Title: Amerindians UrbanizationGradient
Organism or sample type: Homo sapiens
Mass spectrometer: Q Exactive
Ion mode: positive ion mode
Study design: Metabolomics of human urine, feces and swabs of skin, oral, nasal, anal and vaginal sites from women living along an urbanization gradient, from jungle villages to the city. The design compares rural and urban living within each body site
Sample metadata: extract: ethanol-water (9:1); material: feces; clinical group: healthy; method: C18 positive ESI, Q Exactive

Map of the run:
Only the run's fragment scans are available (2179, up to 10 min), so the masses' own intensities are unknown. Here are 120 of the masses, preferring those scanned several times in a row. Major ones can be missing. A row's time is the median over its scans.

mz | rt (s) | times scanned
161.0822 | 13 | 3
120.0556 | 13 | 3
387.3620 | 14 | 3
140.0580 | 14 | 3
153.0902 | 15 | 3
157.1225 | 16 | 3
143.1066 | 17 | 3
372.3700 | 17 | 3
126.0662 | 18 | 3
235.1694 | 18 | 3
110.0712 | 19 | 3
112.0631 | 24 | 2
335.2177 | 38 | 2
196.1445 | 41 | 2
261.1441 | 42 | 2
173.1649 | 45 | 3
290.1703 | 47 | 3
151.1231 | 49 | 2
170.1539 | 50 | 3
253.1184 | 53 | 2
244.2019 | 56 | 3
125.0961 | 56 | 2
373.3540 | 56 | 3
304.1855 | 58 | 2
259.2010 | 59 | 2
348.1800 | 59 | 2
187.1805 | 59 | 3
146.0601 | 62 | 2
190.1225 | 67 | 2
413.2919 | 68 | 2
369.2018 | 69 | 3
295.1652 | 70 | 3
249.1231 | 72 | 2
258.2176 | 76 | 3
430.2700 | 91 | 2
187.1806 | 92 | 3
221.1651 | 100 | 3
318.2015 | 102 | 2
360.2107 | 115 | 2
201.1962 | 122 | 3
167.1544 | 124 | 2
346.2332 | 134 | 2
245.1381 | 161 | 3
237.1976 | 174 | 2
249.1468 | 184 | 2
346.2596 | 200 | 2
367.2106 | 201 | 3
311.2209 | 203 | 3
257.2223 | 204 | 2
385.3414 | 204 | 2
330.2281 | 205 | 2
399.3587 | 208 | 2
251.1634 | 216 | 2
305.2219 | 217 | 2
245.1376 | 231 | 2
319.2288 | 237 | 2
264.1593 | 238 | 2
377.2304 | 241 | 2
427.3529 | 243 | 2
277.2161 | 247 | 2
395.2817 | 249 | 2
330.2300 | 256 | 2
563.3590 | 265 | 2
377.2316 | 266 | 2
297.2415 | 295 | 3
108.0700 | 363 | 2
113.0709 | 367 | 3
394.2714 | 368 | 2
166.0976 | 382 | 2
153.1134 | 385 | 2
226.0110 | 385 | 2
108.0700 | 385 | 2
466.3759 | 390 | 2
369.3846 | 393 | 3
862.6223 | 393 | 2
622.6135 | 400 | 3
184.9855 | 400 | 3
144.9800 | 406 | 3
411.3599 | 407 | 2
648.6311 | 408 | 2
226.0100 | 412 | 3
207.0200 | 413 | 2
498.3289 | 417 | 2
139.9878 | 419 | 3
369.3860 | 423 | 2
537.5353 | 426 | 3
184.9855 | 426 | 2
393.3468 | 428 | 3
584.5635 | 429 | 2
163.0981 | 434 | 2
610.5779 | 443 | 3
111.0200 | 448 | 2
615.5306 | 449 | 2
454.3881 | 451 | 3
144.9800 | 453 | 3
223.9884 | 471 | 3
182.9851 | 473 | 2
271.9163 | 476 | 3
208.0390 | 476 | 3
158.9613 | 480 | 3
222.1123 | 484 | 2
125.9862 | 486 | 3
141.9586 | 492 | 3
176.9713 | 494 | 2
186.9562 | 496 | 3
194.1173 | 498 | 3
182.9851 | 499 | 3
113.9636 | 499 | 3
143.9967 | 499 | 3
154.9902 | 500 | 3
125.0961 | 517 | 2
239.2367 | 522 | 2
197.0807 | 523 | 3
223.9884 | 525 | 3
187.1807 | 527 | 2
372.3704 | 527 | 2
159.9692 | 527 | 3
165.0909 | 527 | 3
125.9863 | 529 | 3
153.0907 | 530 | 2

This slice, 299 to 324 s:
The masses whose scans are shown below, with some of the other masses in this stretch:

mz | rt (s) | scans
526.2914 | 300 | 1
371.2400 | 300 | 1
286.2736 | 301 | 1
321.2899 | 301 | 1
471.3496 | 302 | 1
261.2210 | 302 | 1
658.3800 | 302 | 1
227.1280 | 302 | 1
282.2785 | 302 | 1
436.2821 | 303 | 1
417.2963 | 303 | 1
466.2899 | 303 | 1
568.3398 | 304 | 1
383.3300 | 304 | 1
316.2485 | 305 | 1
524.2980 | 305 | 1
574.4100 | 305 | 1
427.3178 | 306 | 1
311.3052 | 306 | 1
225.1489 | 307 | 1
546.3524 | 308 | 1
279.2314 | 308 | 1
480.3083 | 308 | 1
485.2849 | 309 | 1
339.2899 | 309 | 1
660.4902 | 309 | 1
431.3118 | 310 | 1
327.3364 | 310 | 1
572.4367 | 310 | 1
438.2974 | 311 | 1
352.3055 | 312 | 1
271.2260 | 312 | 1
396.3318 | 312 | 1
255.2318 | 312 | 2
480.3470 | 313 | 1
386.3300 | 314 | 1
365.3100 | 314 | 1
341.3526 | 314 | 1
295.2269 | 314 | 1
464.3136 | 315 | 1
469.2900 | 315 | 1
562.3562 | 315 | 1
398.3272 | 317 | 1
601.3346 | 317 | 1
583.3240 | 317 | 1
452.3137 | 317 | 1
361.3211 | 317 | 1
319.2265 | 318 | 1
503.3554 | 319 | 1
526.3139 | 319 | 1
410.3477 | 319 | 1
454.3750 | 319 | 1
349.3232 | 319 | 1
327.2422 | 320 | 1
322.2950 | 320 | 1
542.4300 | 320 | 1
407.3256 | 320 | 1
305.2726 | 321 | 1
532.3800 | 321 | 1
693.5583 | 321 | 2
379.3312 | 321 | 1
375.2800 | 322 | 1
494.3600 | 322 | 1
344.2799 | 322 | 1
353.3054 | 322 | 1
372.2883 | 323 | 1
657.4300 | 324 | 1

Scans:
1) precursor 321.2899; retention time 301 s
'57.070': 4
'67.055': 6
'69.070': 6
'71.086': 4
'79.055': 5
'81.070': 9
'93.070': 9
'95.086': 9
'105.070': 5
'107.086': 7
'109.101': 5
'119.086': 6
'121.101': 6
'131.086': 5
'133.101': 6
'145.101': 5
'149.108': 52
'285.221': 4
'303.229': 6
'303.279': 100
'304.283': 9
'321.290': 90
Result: Likely formula C20H36N2O ([M+H]+, ion C20H37N2O+). Confidence 0.76.
Annotated peaks: 57.070: C4H9+ | 67.055: C5H7+ | 69.070: C5H9+ | 71.086: C5H11+ | 79.055: C6H7+ | 81.070: C6H9+ | 93.070: C7H9+ | 95.086: C7H11+ | 105.070: C8H9+ | 107.086: C8H11+ | 109.101: C8H13+ | 119.086: C9H11+ | 131.086: C10H11+ | 133.101: C10H13+ | 145.101: C11H13+ | 149.108: C9H13N2+ | 303.279: C20H35N2+ | 321.290: C20H37N2O+ (precursor)

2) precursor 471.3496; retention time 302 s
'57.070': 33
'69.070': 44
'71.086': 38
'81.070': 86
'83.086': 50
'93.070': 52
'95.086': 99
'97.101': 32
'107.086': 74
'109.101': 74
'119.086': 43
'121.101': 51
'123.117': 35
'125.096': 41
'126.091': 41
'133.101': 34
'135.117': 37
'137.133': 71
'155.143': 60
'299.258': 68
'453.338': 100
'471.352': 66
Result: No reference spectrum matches. Formula: undetermined. Mass differences fit H2O to 453.338. Small ions: 155.143 C10H19O+, 137.133 C10H17+, 135.117 C10H15+, 133.101 C10H13+, 123.117 C9H15+, 119.086 C9H11+, 109.101 C8H13+, 107.086 C8H11+, 97.101 C7H13+, 95.086 C7H11+, 93.070 C7H9+, 83.086 C6H11+, 81.070 C6H9+, 71.086 C5H11+, 69.070 C5H9+, 57.070 C4H9+.

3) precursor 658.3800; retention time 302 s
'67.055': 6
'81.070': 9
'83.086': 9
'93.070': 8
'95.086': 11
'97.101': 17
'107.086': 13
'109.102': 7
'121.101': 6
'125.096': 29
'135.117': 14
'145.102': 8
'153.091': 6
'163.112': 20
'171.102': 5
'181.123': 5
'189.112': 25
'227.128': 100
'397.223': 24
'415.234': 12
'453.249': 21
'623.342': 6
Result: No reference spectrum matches. Ranked ion formulas (unconfirmed): C33H56NO12+, score 0.46. Small ions: 163.112 C11H15O+, 145.102 C11H13+, 135.117 C10H15+, 109.102 C8H13+, 107.086 C8H11+, 97.101 C7H13+, 95.086 C7H11+, 93.070 C7H9+, 83.086 C6H11+, 81.070 C6H9+, 67.055 C5H7+.

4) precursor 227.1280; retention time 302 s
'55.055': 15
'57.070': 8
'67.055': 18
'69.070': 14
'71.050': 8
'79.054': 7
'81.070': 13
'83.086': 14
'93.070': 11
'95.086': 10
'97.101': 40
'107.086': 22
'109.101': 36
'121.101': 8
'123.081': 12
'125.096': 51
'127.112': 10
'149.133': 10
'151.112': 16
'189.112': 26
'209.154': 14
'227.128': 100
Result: Likely formula C12H18O4 ([M+H]+, ion C12H19O4+). Confidence 0.75.
Annotated peaks: 55.055: C4H7+ | 57.070: C4H9+ | 67.055: C5H7+ | 69.070: C5H9+ | 71.050: C4H7O+ | 79.054: C6H7+ | 81.070: C6H9+ | 83.086: C6H11+ | 93.070: C7H9+ | 95.086: C7H11+ | 97.101: C7H13+ | 107.086: C8H11+ | 109.101: C8H13+ | 123.081: C8H11O+ | 125.096: C8H13O+ | 127.112: C8H15O+ | 149.133: C11H17+ | 151.112: C10H15O+ | 189.112: C9H17O4+ | 227.128: C12H19O4+ (precursor)

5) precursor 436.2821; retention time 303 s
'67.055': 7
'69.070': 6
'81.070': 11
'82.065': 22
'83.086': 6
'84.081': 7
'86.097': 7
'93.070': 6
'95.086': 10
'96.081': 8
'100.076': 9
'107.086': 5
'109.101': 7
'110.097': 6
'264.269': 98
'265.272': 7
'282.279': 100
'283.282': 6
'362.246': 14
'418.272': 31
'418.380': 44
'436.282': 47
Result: Tentatively the lipid LPE O-16:2 (C21H42NO6P, [M+H]+). Confidence 0.66.
Annotated peaks: 67.055: C5H7+ | 69.070: C5H9+ | 81.070: C6H9+ | 82.065: C5H8N+ | 83.086: C6H11+ | 84.081: C5H10N+ | 86.097: C5H12N+ | 93.070: C7H9+ | 95.086: C7H11+ | 96.081: C6H10N+ | 100.076: C5H10NO+ | 107.086: C8H11+ | 109.101: C8H13+ | 110.097: C7H12N+ | 264.269: C18H34N+ | 282.279: C18H36NO+ | 362.246: C18H37NO4P+ | 418.272: C21H41NO5P+ | 436.282: C21H43NO6P+ (precursor)

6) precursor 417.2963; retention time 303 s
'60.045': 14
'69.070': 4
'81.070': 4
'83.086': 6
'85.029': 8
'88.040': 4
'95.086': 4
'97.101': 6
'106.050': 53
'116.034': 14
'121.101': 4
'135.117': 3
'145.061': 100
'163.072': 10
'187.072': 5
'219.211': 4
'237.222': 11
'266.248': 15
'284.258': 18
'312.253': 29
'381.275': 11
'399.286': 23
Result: Likely formula C21H40N2O6 ([M+H]+, ion C21H41N2O6+). Confidence 1.00. Class: Carboxylic acids and derivatives.
Possible structures for C21H40N2O6 [M+H]+ (probability): CCCCCCCCCCCCCC(O)CC(=O)NCC(=O)NC(CO)C(=O)O (in silico), p=15% | CC(C)CCCCCCCCCCC(O)CC(=O)NCC(=O)NC(CO)C(=O)O (in silico), p=6% | not listed, p=79%
Annotated peaks: 60.045: C2H6NO+ | 69.070: C5H9+ | 81.070: C6H9+ | 83.086: C6H11+ | 85.029: C4H5O2+ | 88.040: C3H6NO2+ | 97.101: C7H13+ | 106.050: C3H8NO3+ | 116.034: C4H6NO3+ | 145.061: C5H9N2O3+ | 163.072: C5H11N2O4+ | 187.072: C7H11N2O4+ | 219.211: C16H27+ | 237.222: C16H29O+ | 266.248: C17H32NO+ | 284.258: C17H34NO2+ | 312.253: C18H34NO3+ | 381.275: C21H37N2O4+ | 399.286: C21H39N2O5+

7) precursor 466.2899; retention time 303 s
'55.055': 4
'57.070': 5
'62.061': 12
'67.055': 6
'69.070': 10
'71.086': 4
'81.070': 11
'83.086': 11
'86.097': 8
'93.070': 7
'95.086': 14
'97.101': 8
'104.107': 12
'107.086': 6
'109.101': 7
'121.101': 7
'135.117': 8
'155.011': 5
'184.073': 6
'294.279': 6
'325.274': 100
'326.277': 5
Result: The ion is C22H45NO7P+. Confidence 0.95. Class: Glycerophospholipids. This scan alone may not settle the call.
Annotated peaks: 55.055: C4H7+ | 57.070: C4H9+ | 62.061: C2H8NO+ | 67.055: C5H7+ | 69.070: C5H9+ | 81.070: C6H9+ | 83.086: C6H11+ | 86.097: C5H12N+ | 93.070: C7H9+ | 95.086: C7H11+ | 97.101: C7H13+ | 104.107: C5H14NO+ | 107.086: C8H11+ | 109.101: C8H13+ | 135.117: C10H15+ | 155.011: C3H8O5P+ | 184.073: C5H15NO4P+ | 294.279: C19H36NO+ | 325.274: C20H37O3+

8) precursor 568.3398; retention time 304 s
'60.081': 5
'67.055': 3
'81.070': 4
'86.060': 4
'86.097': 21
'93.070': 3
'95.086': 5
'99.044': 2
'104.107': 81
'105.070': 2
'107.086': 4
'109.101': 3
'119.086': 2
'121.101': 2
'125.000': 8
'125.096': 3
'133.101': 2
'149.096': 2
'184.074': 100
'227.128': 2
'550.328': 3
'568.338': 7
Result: Fragments are those of a lysophosphatidylcholine. Mass fits LPC 22:6, C30H50NO7P, as [M+H]+.
Annotated peaks: 60.081: C3H10N+ | 86.060: C4H8NO+ | 86.097: C5H12N+ | 95.086: C7H11+ | 104.107: C5H14NO+ | 107.086: C8H11+ | 125.000: C2H6O4P+ | 184.074: C5H15NO4P+ | 568.338: C30H51NO7P+ (precursor)

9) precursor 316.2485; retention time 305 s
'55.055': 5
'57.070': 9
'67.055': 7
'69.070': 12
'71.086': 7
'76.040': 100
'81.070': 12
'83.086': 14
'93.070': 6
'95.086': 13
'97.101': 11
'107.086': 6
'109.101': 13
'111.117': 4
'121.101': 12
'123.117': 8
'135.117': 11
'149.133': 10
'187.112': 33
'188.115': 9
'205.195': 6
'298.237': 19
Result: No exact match. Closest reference: 3-hydroxyhexadecanoyl glycine, CCCCCCCCCCCCCC(O)CC(=O)NCC(=O)O ([M+H]+ 330.2639), shifted by -14.0157 (-CH2). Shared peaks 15, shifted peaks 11. Likely C17H33NO4, observed as [M+H]+. Suggests one CH2 fewer (demethylated form or lower homolog). The scaffold is a hypothesis.
Annotated peaks: 55.055: C4H7+ | 57.070: C4H9+ | 67.055: C5H7+ | 69.070: C5H9+ | 71.086: C5H11+ | 76.040: C2H6NO2+ | 81.070: C6H9+ | 83.086: C6H11+ | 93.070: C7H9+ | 95.086: C7H11+ | 97.101: C7H13+ | 107.086: C8H11+ | 109.101: C8H13+ | 111.117: C8H15+ | 123.117: C9H15+ | 135.117: C10H15+ | 149.133: C11H17+ | 205.195: C15H25+ | 298.237: C17H32NO3+

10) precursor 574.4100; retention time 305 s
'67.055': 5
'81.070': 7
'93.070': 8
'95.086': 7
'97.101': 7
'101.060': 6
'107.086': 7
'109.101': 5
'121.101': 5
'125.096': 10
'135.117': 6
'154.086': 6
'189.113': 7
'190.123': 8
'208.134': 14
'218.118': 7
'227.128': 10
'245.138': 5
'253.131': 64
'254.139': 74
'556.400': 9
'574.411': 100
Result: Ion formula probably C34H56NO6+. Confidence 0.80.
Annotated peaks: 67.055: C5H7+ | 81.070: C6H9+ | 93.070: C7H9+ | 95.086: C7H11+ | 97.101: C7H13+ | 101.060: C5H9O2+ | 107.086: C8H11+ | 109.101: C8H13+ | 125.096: C8H13O+ | 135.117: C10H15+ | 154.086: C8H12NO2+ | 189.113: C9H17O4+ | 190.123: C12H16NO+ | 208.134: C12H18NO2+ | 218.118: C13H16NO2+ | 227.128: C12H19O4+ | 245.138: C12H21O5+ | 253.131: C13H19NO4+• | 254.139: C13H20NO4+ | 556.400: C34H54NO5+ | 574.411: C34H56NO6+ (precursor)

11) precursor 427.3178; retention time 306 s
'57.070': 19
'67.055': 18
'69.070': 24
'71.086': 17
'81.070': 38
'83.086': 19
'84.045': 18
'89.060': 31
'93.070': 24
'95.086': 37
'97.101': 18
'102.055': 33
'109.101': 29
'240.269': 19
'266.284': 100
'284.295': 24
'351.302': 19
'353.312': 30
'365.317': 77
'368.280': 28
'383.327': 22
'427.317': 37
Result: Ion formula probably C28H43O3+. This scan alone may not settle the call.

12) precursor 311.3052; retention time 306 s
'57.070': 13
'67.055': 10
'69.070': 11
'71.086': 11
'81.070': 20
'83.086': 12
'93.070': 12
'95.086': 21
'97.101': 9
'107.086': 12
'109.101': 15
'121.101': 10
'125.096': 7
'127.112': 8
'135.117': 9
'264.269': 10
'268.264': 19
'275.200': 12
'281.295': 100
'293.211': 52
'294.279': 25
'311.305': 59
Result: The ion is C19H39N2O+. Confidence 0.98.
Annotated peaks: 57.070: C4H9+ | 67.055: C5H7+ | 69.070: C5H9+ | 71.086: C5H11+ | 81.070: C6H9+ | 83.086: C6H11+ | 93.070: C7H9+ | 95.086: C7H11+ | 97.101: C7H13+ | 107.086: C8H11+ | 109.101: C8H13+ | 125.096: C8H13O+ | 127.112: C8H15O+ | 135.117: C10H15+ | 264.269: C18H34N+ | 268.264: C17H34NO+ | 281.295: C18H37N2+ | 294.279: C19H36NO+ | 311.305: C19H39N2O+ (precursor)

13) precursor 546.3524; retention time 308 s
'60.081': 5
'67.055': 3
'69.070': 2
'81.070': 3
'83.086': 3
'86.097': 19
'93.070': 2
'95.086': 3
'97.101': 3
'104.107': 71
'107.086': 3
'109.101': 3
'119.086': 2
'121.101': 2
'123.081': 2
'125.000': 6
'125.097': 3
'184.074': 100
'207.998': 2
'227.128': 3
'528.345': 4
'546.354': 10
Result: Level 3: LPC 20:3 | C28H52NO7P | [M+H]+.
Annotated peaks: 60.081: C3H10N+ | 86.097: C5H12N+ | 104.107: C5H14NO+ | 125.000: C2H6O4P+ | 184.074: C5H15NO4P+ | 546.354: C28H53NO7P+ (precursor)

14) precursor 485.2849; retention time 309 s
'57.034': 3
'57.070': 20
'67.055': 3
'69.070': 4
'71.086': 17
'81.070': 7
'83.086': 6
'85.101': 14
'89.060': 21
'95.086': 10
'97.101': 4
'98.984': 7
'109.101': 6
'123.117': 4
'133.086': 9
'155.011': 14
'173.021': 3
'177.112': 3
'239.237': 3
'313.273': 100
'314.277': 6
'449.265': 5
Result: Tentatively the lipid LPG 16:0 (C22H45O9P, [M+H]+). Confidence 0.66.
Annotated peaks: 57.070: C4H9+ | 69.070: C5H9+ | 71.086: C5H11+ | 81.070: C6H9+ | 83.086: C6H11+ | 85.101: C6H13+ | 89.060: C4H9O2+ | 95.086: C7H11+ | 98.984: H4O4P+ | 109.101: C8H13+ | 133.086: C6H13O3+ | 155.011: C3H8O5P+ | 313.273: C19H37O3+ | 449.265: C22H42O7P+

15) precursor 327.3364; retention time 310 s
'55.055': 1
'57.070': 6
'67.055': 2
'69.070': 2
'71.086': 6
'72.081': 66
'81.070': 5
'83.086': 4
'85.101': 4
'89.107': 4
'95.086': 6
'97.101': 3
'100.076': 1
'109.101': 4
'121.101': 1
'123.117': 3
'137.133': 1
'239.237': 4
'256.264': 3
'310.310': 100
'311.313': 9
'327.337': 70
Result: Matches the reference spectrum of palmitoylputrescine. Formula C20H42N2O, ion [M+H]+, structure CCCCCCCCCCCCCCCC(=O)NCCCCN. Branching and double-bond position are not determined by this spectrum.
Annotated peaks: 55.055: C4H7+ | 57.070: C4H9+ | 67.055: C5H7+ | 69.070: C5H9+ | 71.086: C5H11+ | 72.081: C4H10N+ | 81.070: C6H9+ | 83.086: C6H11+ | 85.101: C6H13+ | 89.107: C4H13N2+ | 95.086: C7H11+ | 97.101: C7H13+ | 109.101: C8H13+ | 123.117: C9H15+ | 137.133: C10H17+ | 239.237: C16H31O+ | 256.264: C16H34NO+ | 310.310: C20H40NO+ | 327.337: C20H43N2O+ (precursor)

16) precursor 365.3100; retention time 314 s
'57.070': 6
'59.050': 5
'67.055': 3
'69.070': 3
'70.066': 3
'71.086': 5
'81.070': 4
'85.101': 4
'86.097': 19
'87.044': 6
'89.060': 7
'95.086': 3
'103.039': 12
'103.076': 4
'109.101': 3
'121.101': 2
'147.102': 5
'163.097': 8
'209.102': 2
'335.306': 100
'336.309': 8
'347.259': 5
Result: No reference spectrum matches. Formula: undetermined. Small ions: 103.039 C4H7O3+, 89.060 C4H9O2+, 87.044 C4H7O2+, 86.097 C5H12N+, 59.050 C3H7O+, 57.070 C4H9+.

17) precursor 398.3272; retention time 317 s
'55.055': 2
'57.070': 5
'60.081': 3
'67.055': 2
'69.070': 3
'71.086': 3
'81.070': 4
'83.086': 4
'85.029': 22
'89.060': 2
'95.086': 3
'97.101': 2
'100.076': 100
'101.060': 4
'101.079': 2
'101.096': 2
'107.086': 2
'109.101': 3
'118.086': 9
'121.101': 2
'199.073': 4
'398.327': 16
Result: The ion is C23H44NO4+. Confidence 0.99.
Annotated peaks: 57.070: C4H9+ | 85.029: C4H5O2+ | 100.076: C5H10NO+ | 101.060: C5H9O2+ | 118.086: C5H12NO2+ | 398.327: C23H44NO4+ (precursor)

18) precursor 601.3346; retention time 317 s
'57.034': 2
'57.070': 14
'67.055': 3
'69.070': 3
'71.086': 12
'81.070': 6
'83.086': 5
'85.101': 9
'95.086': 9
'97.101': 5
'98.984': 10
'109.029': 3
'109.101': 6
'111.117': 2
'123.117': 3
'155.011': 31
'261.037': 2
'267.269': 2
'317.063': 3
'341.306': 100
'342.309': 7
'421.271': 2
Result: Probably LPI 18:0, C27H53O12P, as [M+H]+. Confidence 0.73.
Annotated peaks: 57.070: C4H9+ | 71.086: C5H11+ | 81.070: C6H9+ | 83.086: C6H11+ | 85.101: C6H13+ | 95.086: C7H11+ | 97.101: C7H13+ | 98.984: H4O4P+ | 109.101: C8H13+ | 155.011: C3H8O5P+ | 341.306: C21H41O3+

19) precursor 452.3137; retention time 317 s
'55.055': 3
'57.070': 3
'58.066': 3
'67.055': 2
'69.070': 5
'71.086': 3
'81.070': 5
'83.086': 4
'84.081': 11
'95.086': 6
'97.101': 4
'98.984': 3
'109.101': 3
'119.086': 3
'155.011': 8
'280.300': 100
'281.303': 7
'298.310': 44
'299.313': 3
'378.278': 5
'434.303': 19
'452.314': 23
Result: [M+H]+ of LPE O-17:1, C22H46NO6P. Confidence 0.95.
Annotated peaks: 69.070: C5H9+ | 81.070: C6H9+ | 83.086: C6H11+ | 84.081: C5H10N+ | 95.086: C7H11+ | 155.011: C3H8O5P+ | 280.300: C19H38N+ | 298.310: C19H40NO+ | 378.278: C19H41NO4P+ | 434.303: C22H45NO5P+ | 452.314: C22H47NO6P+ (precursor)

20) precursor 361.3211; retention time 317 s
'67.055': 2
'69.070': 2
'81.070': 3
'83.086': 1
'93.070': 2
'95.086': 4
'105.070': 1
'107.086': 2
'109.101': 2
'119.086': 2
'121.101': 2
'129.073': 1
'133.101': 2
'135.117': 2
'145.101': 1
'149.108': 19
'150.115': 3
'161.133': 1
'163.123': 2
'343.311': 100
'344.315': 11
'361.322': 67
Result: The ion is C23H41N2O+. Confidence 0.99.
Annotated peaks: 149.108: C9H13N2+ | 343.311: C23H39N2+ | 361.322: C23H41N2O+ (precursor)

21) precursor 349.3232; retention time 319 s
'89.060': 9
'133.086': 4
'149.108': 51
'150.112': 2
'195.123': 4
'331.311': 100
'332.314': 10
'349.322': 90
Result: Likely formula C22H40N2O ([M+H]+, ion C22H41N2O+). Confidence 0.86.
Annotated peaks: 149.108: C9H13N2+ | 331.311: C22H39N2+ | 349.322: C22H41N2O+ (precursor)

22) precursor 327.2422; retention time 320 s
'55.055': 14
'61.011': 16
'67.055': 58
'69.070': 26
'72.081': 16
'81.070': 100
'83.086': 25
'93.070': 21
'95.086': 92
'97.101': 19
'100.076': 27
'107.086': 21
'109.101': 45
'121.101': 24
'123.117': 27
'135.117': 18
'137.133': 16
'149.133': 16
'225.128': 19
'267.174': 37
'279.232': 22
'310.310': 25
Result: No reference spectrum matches. Ranked ion formulas (unconfirmed): C21H31N2O+, score 0.34. Small ions: 149.133 C11H17+, 137.133 C10H17+, 135.117 C10H15+, 123.117 C9H15+, 109.101 C8H13+, 107.086 C8H11+, 97.101 C7H13+, 95.086 C7H11+, 93.070 C7H9+, 83.086 C6H11+, 81.070 C6H9+, 72.081 C4H10N+, 69.070 C5H9+, 67.055 C5H7+, 55.055 C4H7+.

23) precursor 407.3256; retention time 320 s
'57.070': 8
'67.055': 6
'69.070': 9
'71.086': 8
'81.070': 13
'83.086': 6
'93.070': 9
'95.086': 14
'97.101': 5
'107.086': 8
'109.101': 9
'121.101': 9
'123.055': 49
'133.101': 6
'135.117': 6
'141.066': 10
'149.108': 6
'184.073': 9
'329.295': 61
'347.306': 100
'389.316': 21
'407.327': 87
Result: Ion formula probably C24H43N2O3+. Confidence 0.57.
Annotated peaks: 57.070: C4H9+ | 67.055: C5H7+ | 69.070: C5H9+ | 71.086: C5H11+ | 81.070: C6H9+ | 83.086: C6H11+ | 93.070: C7H9+ | 95.086: C7H11+ | 97.101: C7H13+ | 107.086: C8H11+ | 109.101: C8H13+ | 123.055: C6H7N2O+ | 133.101: C10H13+ | 135.117: C10H15+ | 141.066: C6H9N2O2+ | 149.108: C9H13N2+ | 329.295: C22H37N2+ | 347.306: C22H39N2O+ | 389.316: C24H41N2O2+ | 407.327: C24H43N2O3+ (precursor)

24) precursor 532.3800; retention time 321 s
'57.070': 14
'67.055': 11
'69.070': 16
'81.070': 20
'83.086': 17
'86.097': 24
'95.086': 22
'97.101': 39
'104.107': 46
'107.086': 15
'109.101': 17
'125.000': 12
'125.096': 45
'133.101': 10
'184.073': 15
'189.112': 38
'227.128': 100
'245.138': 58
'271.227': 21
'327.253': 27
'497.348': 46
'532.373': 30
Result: The ion is C28H54NO8+. Confidence 0.93.
Annotated peaks: 57.070: C4H9+ | 67.055: C5H7+ | 69.070: C5H9+ | 81.070: C6H9+ | 83.086: C6H11+ | 95.086: C7H11+ | 97.101: C7H13+ | 107.086: C8H11+ | 109.101: C8H13+ | 125.096: C8H13O+ | 133.101: C10H13+ | 189.112: C9H17O4+ | 227.128: C12H19O4+ | 245.138: C12H21O5+ | 271.227: C16H31O3+ | 327.253: C19H35O4+ | 497.348: C28H49O7+

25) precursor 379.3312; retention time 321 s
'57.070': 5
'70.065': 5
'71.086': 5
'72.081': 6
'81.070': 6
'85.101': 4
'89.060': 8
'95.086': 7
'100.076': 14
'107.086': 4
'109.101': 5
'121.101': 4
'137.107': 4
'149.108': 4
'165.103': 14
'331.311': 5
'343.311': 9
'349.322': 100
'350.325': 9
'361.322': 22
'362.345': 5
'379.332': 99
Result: Ion formula probably C23H43N2O2+. Confidence 0.55.
Annotated peaks: 57.070: C4H9+ | 70.065: C4H8N+ | 71.086: C5H11+ | 72.081: C4H10N+ | 81.070: C6H9+ | 85.101: C6H13+ | 95.086: C7H11+ | 100.076: C5H10NO+ | 109.101: C8H13+ | 137.107: C8H13N2+ | 165.103: C9H13N2O+ | 331.311: C22H39N2+ | 343.311: C23H39N2+ | 349.322: C22H41N2O+ | 361.322: C23H41N2O+ | 379.332: C23H43N2O2+ (precursor)

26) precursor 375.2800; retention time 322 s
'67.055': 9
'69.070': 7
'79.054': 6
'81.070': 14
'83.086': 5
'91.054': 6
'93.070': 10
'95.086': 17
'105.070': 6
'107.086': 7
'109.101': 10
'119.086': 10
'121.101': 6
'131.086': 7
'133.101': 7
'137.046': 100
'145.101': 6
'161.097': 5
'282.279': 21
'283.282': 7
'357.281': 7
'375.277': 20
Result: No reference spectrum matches. Formula: undetermined. Small ions: 145.101 C11H13+, 133.101 C10H13+, 131.086 C10H11+, 119.086 C9H11+, 109.101 C8H13+, 107.086 C8H11+, 105.070 C8H9+, 95.086 C7H11+, 93.070 C7H9+, 91.054 C7H7+, 81.070 C6H9+, 79.054 C6H7+, 69.070 C5H9+, 67.055 C5H7+.

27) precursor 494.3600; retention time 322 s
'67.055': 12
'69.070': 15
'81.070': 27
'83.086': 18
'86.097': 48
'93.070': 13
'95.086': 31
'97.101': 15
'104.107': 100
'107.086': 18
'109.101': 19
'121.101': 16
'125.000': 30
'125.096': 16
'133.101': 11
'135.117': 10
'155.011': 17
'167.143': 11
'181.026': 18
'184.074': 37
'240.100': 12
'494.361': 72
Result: Probably LPC O-17:1, C25H52NO6P, as [M+H]+. Confidence 0.72.
Annotated peaks: 67.055: C5H7+ | 69.070: C5H9+ | 81.070: C6H9+ | 83.086: C6H11+ | 86.097: C5H12N+ | 93.070: C7H9+ | 95.086: C7H11+ | 97.101: C7H13+ | 104.107: C5H14NO+ | 107.086: C8H11+ | 109.101: C8H13+ | 125.000: C2H6O4P+ | 125.096: C8H13O+ | 133.101: C10H13+ | 135.117: C10H15+ | 155.011: C3H8O5P+ | 167.143: C11H19O+ | 181.026: C5H10O5P+ | 184.074: C5H15NO4P+ | 240.100: C8H19NO5P+ | 494.361: C25H53NO6P+ (precursor)

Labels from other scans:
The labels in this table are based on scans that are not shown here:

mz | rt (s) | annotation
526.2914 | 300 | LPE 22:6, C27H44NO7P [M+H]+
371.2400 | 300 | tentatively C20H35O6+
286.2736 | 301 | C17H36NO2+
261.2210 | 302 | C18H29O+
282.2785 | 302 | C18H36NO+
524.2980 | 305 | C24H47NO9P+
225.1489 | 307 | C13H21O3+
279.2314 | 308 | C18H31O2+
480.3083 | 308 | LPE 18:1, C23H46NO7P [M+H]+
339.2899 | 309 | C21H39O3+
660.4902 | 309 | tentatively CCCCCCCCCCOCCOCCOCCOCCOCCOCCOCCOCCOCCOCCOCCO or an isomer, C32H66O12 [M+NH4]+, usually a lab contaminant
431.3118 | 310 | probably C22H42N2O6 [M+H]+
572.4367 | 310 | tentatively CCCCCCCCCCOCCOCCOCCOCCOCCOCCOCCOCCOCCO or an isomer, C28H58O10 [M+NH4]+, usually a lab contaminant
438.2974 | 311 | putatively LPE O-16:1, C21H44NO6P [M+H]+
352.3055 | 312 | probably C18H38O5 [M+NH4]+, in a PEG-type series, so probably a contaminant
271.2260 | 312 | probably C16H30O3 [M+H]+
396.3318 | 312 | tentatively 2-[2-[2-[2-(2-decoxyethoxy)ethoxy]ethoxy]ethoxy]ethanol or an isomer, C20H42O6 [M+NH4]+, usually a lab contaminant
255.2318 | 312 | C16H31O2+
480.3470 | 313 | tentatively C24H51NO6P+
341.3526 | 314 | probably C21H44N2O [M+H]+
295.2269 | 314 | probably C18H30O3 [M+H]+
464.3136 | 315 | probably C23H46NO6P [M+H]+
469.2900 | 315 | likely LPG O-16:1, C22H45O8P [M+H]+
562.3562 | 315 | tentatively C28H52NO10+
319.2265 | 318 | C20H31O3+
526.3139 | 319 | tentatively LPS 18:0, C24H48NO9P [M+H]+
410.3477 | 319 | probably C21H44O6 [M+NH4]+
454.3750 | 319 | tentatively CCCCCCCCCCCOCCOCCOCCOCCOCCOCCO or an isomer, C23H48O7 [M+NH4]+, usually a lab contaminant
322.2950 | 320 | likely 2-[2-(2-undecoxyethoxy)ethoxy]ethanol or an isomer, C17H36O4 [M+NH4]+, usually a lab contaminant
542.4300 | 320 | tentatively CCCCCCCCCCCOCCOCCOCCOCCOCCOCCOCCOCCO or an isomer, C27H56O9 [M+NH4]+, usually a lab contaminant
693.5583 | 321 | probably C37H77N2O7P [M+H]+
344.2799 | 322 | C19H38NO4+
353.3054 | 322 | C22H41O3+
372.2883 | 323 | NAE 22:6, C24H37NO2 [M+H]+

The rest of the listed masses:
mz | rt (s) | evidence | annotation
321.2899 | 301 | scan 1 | probably C20H36N2O [M+H]+
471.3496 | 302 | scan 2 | unassigned
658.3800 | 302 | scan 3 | unassigned
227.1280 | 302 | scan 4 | probably C12H18O4 [M+H]+
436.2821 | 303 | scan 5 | tentatively LPE O-16:2, C21H42NO6P [M+H]+
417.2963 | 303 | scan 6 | probably C21H40N2O6 [M+H]+
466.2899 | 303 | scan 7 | probably C22H45NO7P+
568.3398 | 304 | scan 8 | LPC 22:6, C30H50NO7P [M+H]+
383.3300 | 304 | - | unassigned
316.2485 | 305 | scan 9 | probably C17H33NO4 [M+H]+
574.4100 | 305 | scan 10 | tentatively C34H56NO6+
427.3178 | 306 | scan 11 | tentatively C28H43O3+
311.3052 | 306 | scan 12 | C19H39N2O+
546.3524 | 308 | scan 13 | LPC 20:3, C28H52NO7P [M+H]+
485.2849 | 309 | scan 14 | tentatively LPG 16:0, C22H45O9P [M+H]+
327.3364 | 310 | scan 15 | putatively palmitoylputrescine or an isomer, C20H42N2O [M+H]+
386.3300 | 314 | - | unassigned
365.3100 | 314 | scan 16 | unassigned
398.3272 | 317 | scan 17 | C23H44NO4+
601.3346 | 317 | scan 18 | likely LPI 18:0, C27H53O12P [M+H]+
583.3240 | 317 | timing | probably [M+H-H2O]+ of the molecule that gives 601.3346 (likely LPI 18:0)
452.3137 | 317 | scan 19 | LPE O-17:1, C22H46NO6P [M+H]+
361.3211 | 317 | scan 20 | C23H41N2O+
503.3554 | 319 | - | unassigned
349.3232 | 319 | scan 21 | probably C22H40N2O [M+H]+
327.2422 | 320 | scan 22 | unassigned
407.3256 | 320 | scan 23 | tentatively C24H43N2O3+
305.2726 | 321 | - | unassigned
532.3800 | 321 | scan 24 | C28H54NO8+
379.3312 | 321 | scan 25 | tentatively C23H43N2O2+
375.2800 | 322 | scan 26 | unassigned
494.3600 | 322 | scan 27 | likely LPC O-17:1, C25H52NO6P [M+H]+
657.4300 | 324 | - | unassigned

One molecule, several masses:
- At 317 s, 2 masses probably come from one molecule, likely LPI 18:0 (C27H53O12P): 601.3346 [M+H]+ and 583.3240 [M+H-H2O]+.